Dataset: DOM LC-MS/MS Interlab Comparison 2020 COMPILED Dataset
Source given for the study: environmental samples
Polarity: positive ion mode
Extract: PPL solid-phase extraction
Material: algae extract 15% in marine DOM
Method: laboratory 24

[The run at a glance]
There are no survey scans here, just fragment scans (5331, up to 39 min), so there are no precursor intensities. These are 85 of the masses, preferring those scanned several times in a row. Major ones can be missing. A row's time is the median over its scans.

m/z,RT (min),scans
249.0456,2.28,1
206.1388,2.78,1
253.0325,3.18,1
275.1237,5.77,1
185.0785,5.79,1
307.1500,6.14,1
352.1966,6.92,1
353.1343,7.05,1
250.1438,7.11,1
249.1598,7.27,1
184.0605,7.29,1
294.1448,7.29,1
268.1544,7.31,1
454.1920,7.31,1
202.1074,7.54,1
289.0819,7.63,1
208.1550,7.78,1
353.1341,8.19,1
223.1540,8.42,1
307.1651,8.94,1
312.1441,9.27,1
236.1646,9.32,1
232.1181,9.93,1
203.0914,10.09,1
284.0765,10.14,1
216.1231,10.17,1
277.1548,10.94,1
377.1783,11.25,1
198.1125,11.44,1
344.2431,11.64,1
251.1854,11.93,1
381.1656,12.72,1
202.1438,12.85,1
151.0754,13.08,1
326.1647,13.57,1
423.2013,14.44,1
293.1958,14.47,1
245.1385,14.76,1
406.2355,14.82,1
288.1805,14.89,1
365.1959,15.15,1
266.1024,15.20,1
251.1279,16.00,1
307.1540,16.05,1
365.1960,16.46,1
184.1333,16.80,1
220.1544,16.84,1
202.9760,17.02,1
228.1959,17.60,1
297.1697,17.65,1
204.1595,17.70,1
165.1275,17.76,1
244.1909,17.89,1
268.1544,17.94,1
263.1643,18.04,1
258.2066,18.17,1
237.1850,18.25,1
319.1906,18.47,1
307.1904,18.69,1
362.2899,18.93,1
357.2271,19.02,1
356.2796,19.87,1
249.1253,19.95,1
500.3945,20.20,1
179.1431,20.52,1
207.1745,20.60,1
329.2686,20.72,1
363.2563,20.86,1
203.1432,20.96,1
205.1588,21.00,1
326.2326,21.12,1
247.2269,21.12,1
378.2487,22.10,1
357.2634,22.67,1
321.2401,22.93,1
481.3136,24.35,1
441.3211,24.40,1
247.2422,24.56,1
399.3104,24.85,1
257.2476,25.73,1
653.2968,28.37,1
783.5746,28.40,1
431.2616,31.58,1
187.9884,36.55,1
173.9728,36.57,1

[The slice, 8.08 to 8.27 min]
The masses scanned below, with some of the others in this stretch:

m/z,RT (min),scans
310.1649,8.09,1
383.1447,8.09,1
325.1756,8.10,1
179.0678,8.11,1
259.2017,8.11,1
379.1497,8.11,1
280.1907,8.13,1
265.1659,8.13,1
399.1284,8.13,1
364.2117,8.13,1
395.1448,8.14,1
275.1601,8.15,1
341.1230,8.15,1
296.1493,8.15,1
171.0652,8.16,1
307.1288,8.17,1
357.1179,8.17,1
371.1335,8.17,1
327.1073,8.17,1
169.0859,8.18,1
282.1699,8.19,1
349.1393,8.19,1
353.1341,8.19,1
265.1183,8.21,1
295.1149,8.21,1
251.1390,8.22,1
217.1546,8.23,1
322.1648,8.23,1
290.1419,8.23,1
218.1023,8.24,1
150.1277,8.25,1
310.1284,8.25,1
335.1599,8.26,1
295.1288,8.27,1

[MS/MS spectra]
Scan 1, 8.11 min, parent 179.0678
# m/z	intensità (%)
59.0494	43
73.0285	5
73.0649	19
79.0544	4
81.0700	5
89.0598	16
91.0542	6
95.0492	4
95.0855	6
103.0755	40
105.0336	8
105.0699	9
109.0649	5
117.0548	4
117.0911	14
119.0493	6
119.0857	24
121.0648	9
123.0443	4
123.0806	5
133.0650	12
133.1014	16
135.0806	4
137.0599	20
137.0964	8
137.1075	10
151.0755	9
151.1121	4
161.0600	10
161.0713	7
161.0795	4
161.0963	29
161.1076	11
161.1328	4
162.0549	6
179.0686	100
Best ion formula, uncertain: C8H12NaO3+. (p = 0.52).
Peak assignments: 59.0494 C3H7O+; 73.0285 C3H5O2+; 73.0649 C4H9O+; 79.0544 C6H7+; 81.0700 C6H9+ (C2H3NaO3 lost); 89.0598 C4H9O2+ (C4H3NaO lost); 91.0542 C7H7+; 95.0492 C6H7O+ (C2H5NaO2 lost); 95.0855 C7H11+ (CHNaO3 lost); 103.0755 C5H11O2+ (C3HNaO lost); 105.0336 C7H5O+; 105.0699 C8H9+; 109.0649 C7H9O+ (CH3NaO2 lost); 117.0548 C5H9O3+ (C3H3Na lost); 119.0493 C8H7O+; 121.0648 C8H9O+; 123.0443 C7H7O2+; 137.0599 C8H9O2+; 179.0686 C8H12NaO3+ precursor

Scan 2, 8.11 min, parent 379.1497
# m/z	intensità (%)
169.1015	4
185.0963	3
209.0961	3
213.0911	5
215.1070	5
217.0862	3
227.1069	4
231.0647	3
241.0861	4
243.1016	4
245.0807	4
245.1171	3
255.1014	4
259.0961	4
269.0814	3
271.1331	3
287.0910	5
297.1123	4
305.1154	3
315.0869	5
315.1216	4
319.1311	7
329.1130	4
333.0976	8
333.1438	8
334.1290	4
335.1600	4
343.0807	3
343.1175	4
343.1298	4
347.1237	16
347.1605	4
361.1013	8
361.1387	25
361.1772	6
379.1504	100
Best ion formula, uncertain: C18H23N2O7+. This scan alone may not settle the call. (p = 0.80).
Peak assignments: 169.1015 C13H13+; 185.0963 C13H13O+; 209.0961 C15H13O+; 213.0911 C14H13O2+; 215.1070 C14H15O2+; 217.0862 C13H13O3+; 227.1069 C15H15O2+; 231.0647 C13H11O4+; 241.0861 C15H13O3+; 243.1016 C15H15O3+; 245.0807 C14H13O4+; 245.1171 C15H17O3+; 255.1014 C16H15O3+; 259.0961 C15H15O4+; 269.0814 C16H13O4+; 271.1331 C17H19O3+; 287.0910 C16H15O5+ (C2H8N2O2 lost); 315.0869 C17H15O6+; 329.1130 C17H17N2O5+; 333.0976 C17H17O7+ (CH6N2 lost); 334.1290 C17H20NO6+ (CH3NO lost); 335.1600 C17H23N2O5+ (CO2 lost); 343.1298 C18H19N2O5+ (2 H2O lost); 347.1237 C17H19N2O6+ (CH4O lost); 379.1504 C18H23N2O7+ precursor

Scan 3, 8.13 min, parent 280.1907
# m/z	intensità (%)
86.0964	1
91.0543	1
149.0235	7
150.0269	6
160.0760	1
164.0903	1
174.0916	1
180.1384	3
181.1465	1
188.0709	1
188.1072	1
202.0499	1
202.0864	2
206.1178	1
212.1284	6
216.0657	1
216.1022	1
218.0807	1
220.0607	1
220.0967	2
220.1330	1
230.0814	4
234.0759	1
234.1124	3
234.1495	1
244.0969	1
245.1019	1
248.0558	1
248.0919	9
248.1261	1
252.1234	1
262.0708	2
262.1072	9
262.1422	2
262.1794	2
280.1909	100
Best ion formula, uncertain: C16H26NO3+.

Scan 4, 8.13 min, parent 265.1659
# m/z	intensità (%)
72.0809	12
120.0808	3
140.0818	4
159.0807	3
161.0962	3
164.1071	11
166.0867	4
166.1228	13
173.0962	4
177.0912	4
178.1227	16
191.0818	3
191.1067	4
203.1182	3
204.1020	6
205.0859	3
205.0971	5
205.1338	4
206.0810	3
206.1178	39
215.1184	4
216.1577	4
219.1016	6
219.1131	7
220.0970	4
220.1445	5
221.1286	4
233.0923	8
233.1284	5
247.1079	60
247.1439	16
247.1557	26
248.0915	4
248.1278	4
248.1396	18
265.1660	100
Mass differences fit NH3 to 248.1396, H2O to 247.1557. Fragments with one fitting formula: 166.1228 C10H16NO+, 166.0867 C9H12NO2+, 164.1071 C10H14NO+, 140.0818 C6H10N3O+, 72.0809 C4H10N+.

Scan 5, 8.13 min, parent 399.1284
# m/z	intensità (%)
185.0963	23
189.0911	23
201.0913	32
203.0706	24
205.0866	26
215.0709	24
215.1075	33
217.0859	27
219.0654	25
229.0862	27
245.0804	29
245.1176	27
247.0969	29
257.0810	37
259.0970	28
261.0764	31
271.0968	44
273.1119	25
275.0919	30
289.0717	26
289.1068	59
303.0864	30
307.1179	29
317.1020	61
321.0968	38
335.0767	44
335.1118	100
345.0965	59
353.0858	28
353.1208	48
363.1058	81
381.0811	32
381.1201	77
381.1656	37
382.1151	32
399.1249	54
Likely formula C18H22O10 ([M+H]+, ion C18H23O10+). (p = 0.95).
Peak assignments: 185.0963 C13H13O+; 189.0911 C12H13O2+; 201.0913 C13H13O2+; 203.0706 C12H11O3+; 205.0866 C12H13O3+; 215.0709 C13H11O3+; 215.1075 C14H15O2+; 217.0859 C13H13O3+; 219.0654 C12H11O4+; 229.0862 C14H13O3+; 245.0804 C14H13O4+; 245.1176 C15H17O3+; 247.0969 C14H15O4+; 257.0810 C15H13O4+; 259.0970 C15H15O4+; 261.0764 C14H13O5+; 271.0968 C16H15O4+; 273.1119 C16H17O4+; 275.0919 C15H15O5+; 289.0717 C15H13O6+; 289.1068 C16H17O5+; 303.0864 C16H15O6+; 307.1179 C16H19O6+ (C2H4O4 lost); 317.1020 C17H17O6+; 321.0968 C16H17O7+ (C2H6O3 lost); 335.0767 C16H15O8+; 345.0965 C18H17O7+ (3 H2O lost); 399.1249 C18H23O10+ precursor

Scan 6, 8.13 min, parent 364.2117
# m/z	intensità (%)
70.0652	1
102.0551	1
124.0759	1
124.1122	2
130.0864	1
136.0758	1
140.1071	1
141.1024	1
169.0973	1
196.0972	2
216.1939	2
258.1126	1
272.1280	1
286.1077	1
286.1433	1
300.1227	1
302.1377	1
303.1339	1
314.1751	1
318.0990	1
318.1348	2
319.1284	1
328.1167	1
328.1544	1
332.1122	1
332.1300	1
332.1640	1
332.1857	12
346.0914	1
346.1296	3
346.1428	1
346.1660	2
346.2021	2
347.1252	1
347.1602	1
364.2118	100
Best ion formula, uncertain: C20H30NO5+. (p = 0.79).
Peak assignments: 70.0652 C4H8N+; 102.0551 C4H8NO2+; 124.0759 C7H10NO+; 124.1122 C8H14N+; 130.0864 C6H12NO2+; 136.0758 C8H10NO+; 140.1071 C8H14NO+; 196.0972 C10H14NO3+; 286.1433 C17H20NO3+; 314.1751 C19H24NO3+; 332.1857 C19H26NO4+ (CH4O lost); 346.2021 C20H28NO4+ (H2O lost); 364.2118 C20H30NO5+ precursor

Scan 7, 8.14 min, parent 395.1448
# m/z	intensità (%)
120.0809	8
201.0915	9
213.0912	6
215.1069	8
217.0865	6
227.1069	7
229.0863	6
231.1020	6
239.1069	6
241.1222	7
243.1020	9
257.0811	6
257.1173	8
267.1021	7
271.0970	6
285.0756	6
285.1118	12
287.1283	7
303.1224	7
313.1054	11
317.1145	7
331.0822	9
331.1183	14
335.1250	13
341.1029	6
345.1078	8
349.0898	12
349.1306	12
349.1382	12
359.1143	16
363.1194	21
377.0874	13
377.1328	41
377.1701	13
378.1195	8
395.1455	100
Likely calcium adduct ion: CaC12H27N4O8+. (p = 0.66)

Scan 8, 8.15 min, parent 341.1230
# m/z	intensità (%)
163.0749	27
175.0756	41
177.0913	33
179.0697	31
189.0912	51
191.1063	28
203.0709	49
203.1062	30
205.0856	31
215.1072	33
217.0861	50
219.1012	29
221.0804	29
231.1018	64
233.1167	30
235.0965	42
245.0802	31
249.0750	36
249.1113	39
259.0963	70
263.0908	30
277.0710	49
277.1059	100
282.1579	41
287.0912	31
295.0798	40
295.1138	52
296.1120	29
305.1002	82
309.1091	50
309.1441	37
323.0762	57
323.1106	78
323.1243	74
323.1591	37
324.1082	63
Likely formula C16H20O8 ([M+H]+, ion C16H21O8+). This scan alone may not settle the call. (p = 0.79).
Peak assignments: 163.0749 C10H11O2+; 175.0756 C11H11O2+; 177.0913 C11H13O2+; 179.0697 C10H11O3+; 189.0912 C12H13O2+; 191.1063 C12H15O2+; 203.0709 C12H11O3+; 203.1062 C13H15O2+; 205.0856 C12H13O3+; 215.1072 C14H15O2+; 217.0861 C13H13O3+; 219.1012 C13H15O3+; 221.0804 C12H13O4+; 231.1018 C14H15O3+; 233.1167 C14H17O3+; 235.0965 C13H15O4+; 245.0802 C14H13O4+; 249.0750 C13H13O5+ (C3H8O3 lost); 259.0963 C15H15O4+; 263.0908 C14H15O5+ (C2H6O3 lost); 277.0710 C14H13O6+; 287.0912 C16H15O5+ (3 H2O lost)

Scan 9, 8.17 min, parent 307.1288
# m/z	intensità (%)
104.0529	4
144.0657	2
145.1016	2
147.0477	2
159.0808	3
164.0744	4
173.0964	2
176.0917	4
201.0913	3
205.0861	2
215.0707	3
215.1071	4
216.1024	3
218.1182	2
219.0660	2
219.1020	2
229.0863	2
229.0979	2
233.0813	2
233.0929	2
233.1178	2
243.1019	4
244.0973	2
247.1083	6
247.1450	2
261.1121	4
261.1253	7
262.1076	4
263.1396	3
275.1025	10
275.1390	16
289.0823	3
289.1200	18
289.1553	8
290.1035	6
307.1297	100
The ion is C15H19N2O5+. (p = 0.98).
Peak assignments: 144.0657 C6H10NO3+; 145.1016 C11H13+; 159.0808 C11H11O+; 173.0964 C12H13O+; 176.0917 C7H14NO4+; 201.0913 C13H13O2+; 205.0861 C12H13O3+; 215.0707 C13H11O3+ (C2H8N2O2 lost); 215.1071 C14H15O2+ (CH4N2O3 lost); 216.1024 C13H14NO2+ (C2H5NO3 lost); 218.1182 C13H16NO2+ (C2H3NO3 lost); 219.0660 C12H11O4+ (C3H8N2O lost); 219.1020 C13H15O3+ (C2H4N2O2 lost); 229.0863 C14H13O3+ (CH6N2O2 lost); 229.0979 C13H13N2O2+ (C2H6O3 lost); 233.0813 C13H13O4+ (C2H6N2O lost); 233.0929 C12H13N2O3+ (C3H6O2 lost); 233.1178 C14H17O3+ (CH2N2O2 lost); 244.0973 C14H14NO3+ (CH5NO2 lost); 247.1083 C13H15N2O3+ (C2H4O2 lost); 262.1076 C14H16NO4+ (CH3NO lost); 263.1396 C14H19N2O3+ (CO2 lost); 275.1025 C14H15N2O4+ (CH4O lost); 290.1035 C15H16NO5+ (NH3 lost); 307.1297 C15H19N2O5+ precursor

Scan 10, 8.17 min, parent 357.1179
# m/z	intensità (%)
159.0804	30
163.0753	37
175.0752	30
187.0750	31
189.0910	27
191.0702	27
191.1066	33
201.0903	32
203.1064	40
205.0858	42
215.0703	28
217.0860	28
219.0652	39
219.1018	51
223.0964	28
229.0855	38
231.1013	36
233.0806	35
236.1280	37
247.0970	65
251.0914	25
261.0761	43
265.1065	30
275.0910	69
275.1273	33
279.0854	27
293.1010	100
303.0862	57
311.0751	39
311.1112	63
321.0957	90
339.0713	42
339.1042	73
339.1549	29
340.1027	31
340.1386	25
Likely formula C16H20O9 ([M+H]+, ion C16H21O9+). (p = 0.96).
Peak assignments: 159.0804 C11H11O+; 163.0753 C10H11O2+; 175.0752 C11H11O2+; 187.0750 C12H11O2+; 189.0910 C12H13O2+; 191.0702 C11H11O3+; 191.1066 C12H15O2+; 201.0903 C13H13O2+; 203.1064 C13H15O2+; 205.0858 C12H13O3+; 215.0703 C13H11O3+; 217.0860 C13H13O3+; 219.0652 C12H11O4+; 219.1018 C13H15O3+; 223.0964 C12H15O4+; 229.0855 C14H13O3+; 231.1013 C14H15O3+; 233.0806 C13H13O4+; 247.0970 C14H15O4+; 251.0914 C13H15O5+; 261.0761 C14H13O5+; 265.1065 C14H17O5+ (C2H4O4 lost); 275.0910 C15H15O5+; 303.0862 C16H15O6+ (3 H2O lost)

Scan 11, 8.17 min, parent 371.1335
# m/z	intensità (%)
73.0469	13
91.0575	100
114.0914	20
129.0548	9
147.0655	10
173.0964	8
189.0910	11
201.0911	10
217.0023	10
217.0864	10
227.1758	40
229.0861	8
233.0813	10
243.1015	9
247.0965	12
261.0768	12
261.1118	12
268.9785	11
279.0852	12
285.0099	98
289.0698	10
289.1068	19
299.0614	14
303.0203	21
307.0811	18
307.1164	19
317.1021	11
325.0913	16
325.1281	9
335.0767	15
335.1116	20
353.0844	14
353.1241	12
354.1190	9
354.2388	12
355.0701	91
Likely siloxane background ion. (p = 0.95)

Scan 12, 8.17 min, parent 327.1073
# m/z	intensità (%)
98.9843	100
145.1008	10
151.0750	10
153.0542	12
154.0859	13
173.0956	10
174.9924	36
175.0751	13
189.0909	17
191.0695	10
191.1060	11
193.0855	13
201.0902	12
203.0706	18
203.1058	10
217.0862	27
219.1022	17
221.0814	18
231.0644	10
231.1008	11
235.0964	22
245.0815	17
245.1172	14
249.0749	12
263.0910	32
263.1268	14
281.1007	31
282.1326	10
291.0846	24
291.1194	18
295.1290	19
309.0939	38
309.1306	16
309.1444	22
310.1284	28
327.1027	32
Mass differences fit CH2O2 + H2O to 263.0910, C6H8O6 to 151.0750.

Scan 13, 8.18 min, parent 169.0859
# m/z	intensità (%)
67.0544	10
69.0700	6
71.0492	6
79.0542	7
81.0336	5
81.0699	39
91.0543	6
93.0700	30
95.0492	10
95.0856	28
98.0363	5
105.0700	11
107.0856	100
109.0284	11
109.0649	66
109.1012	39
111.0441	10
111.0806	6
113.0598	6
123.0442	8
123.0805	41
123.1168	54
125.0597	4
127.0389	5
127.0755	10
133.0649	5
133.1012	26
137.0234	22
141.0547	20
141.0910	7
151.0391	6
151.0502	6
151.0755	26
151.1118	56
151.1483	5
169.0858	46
Likely formula C9H12O3 ([M+H]+, ion C9H13O3+). (p = 0.76).
Peak assignments: 67.0544 C5H7+; 69.0700 C5H9+; 71.0492 C4H7O+ (C5H6O2 lost); 79.0542 C6H7+ (C3H6O3 lost); 81.0336 C5H5O+ (C4H8O2 lost); 81.0699 C6H9+ (C3H4O3 lost); 91.0543 C7H7+ (C2H6O3 lost); 93.0700 C7H9+ (C2H4O3 lost); 95.0492 C6H7O+ (C3H6O2 lost); 95.0856 C7H11+ (C2H2O3 lost); 105.0700 C8H9+ (CH2O2 + H2O lost); 107.0856 C8H11+ (CH2O3 lost); 109.0284 C6H5O2+ (C3H8O lost); 109.0649 C7H9O+ (C2H4O2 lost); 111.0441 C6H7O2+ (C3H6O lost); 111.0806 C7H11O+ (C2H2O2 lost); 113.0598 C6H9O2+ (C3H4O lost); 123.0442 C7H7O2+ (C2H6O lost); 123.0805 C8H11O+ (CH2O2 lost); 125.0597 C7H9O2+ (C2H4O lost); 127.0389 C6H7O3+ (C3H6 lost); 127.0755 C7H11O2+ (C2H2O lost); 133.0649 C9H9O+ (2 H2O lost); 141.0547 C7H9O3+ (C2H4 lost); 141.0910 C8H13O2+ (CO lost); 151.0755 C9H11O2+ (H2O lost); 169.0858 C9H13O3+ precursor

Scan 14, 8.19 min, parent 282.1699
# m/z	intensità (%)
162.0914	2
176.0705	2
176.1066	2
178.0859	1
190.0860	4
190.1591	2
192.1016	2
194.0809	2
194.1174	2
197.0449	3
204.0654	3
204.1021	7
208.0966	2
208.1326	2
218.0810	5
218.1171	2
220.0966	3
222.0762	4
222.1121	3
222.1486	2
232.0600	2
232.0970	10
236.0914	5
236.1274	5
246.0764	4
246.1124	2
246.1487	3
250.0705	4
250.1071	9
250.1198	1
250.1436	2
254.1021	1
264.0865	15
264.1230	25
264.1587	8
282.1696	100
Best ion formula, uncertain: C15H24NO4+.

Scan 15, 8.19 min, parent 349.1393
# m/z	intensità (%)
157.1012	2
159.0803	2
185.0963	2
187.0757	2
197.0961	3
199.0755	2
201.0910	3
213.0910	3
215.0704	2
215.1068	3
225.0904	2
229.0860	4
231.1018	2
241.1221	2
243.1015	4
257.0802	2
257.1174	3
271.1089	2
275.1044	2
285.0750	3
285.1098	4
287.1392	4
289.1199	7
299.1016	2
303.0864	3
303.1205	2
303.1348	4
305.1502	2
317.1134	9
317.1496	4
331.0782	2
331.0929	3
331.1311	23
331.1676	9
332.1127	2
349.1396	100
The ion is C17H21N2O6+.

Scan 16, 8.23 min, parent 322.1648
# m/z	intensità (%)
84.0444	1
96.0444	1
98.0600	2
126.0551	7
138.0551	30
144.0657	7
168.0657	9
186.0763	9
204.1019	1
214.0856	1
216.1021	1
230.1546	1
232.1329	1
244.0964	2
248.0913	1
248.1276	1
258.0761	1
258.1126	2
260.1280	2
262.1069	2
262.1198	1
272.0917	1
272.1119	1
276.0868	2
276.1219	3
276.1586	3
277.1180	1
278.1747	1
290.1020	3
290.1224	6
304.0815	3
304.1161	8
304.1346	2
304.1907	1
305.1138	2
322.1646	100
The ion is C17H24NO5+. (p = 0.98).
Peak assignments: 84.0444 C4H6NO+; 98.0600 C5H8NO+; 126.0551 C6H8NO2+; 138.0551 C7H8NO2+; 144.0657 C6H10NO3+; 168.0657 C8H10NO3+; 186.0763 C8H12NO4+; 244.0964 C14H14NO3+; 248.0913 C13H14NO4+ (C4H10O lost); 248.1276 C14H18NO3+ (C3H6O2 lost); 258.1126 C15H16NO3+; 260.1280 C15H18NO3+ (C2H6O2 lost); 262.1069 C14H16NO4+ (C3H8O lost); 278.1747 C16H24NO3+ (CO2 lost); 322.1646 C17H24NO5+ precursor

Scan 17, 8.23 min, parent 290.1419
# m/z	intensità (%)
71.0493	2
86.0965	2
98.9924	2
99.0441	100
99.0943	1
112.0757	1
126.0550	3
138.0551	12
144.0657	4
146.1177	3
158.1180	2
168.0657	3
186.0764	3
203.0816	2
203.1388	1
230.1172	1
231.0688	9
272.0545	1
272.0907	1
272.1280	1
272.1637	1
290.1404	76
Formula candidates: C13H24NO4S+, score 0.89. If right, neutral C13H23NO4S, [M+H]+. If C13H24NO4S+: assigned ions: 231.0688 C10H15O4S+, 138.0551 C7H8NO2+, 99.0441 C5H7O2+.

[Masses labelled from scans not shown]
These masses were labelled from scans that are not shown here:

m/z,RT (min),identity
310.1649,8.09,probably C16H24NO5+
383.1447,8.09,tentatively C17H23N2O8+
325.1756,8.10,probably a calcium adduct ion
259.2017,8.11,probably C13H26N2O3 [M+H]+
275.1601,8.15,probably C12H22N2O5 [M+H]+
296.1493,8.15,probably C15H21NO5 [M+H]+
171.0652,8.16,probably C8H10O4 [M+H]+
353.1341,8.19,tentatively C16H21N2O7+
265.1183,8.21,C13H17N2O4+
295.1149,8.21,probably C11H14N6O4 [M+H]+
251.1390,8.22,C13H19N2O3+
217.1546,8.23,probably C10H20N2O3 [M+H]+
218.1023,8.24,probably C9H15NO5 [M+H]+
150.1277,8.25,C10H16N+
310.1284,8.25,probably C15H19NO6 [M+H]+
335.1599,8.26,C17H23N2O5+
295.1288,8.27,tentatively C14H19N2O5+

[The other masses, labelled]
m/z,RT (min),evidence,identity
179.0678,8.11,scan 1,tentatively C8H12NaO3+
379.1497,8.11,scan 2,tentatively C18H23N2O7+
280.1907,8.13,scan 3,tentatively C16H26NO3+
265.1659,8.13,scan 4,unknown
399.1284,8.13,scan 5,probably C18H22O10 [M+H]+
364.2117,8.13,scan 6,tentatively C20H30NO5+
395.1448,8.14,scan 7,probably a calcium adduct ion
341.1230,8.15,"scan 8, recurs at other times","probably C16H20O8 [M+H]+ (perhaps background, or a peak's tail)"
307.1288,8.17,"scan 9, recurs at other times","C15H19N2O5+ (perhaps background, or a peak's tail)"
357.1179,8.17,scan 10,probably C16H20O9 [M+H]+
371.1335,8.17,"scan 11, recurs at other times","probably a siloxane background ion (perhaps background, or a peak's tail)"
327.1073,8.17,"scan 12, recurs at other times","unknown (perhaps background, or a peak's tail)"
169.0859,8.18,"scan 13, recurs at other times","probably C9H12O3 [M+H]+ (perhaps background, or a peak's tail)"
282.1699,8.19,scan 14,tentatively C15H24NO4+
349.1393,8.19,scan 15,probably C17H21N2O6+
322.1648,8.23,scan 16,C17H24NO5+
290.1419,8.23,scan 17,unknown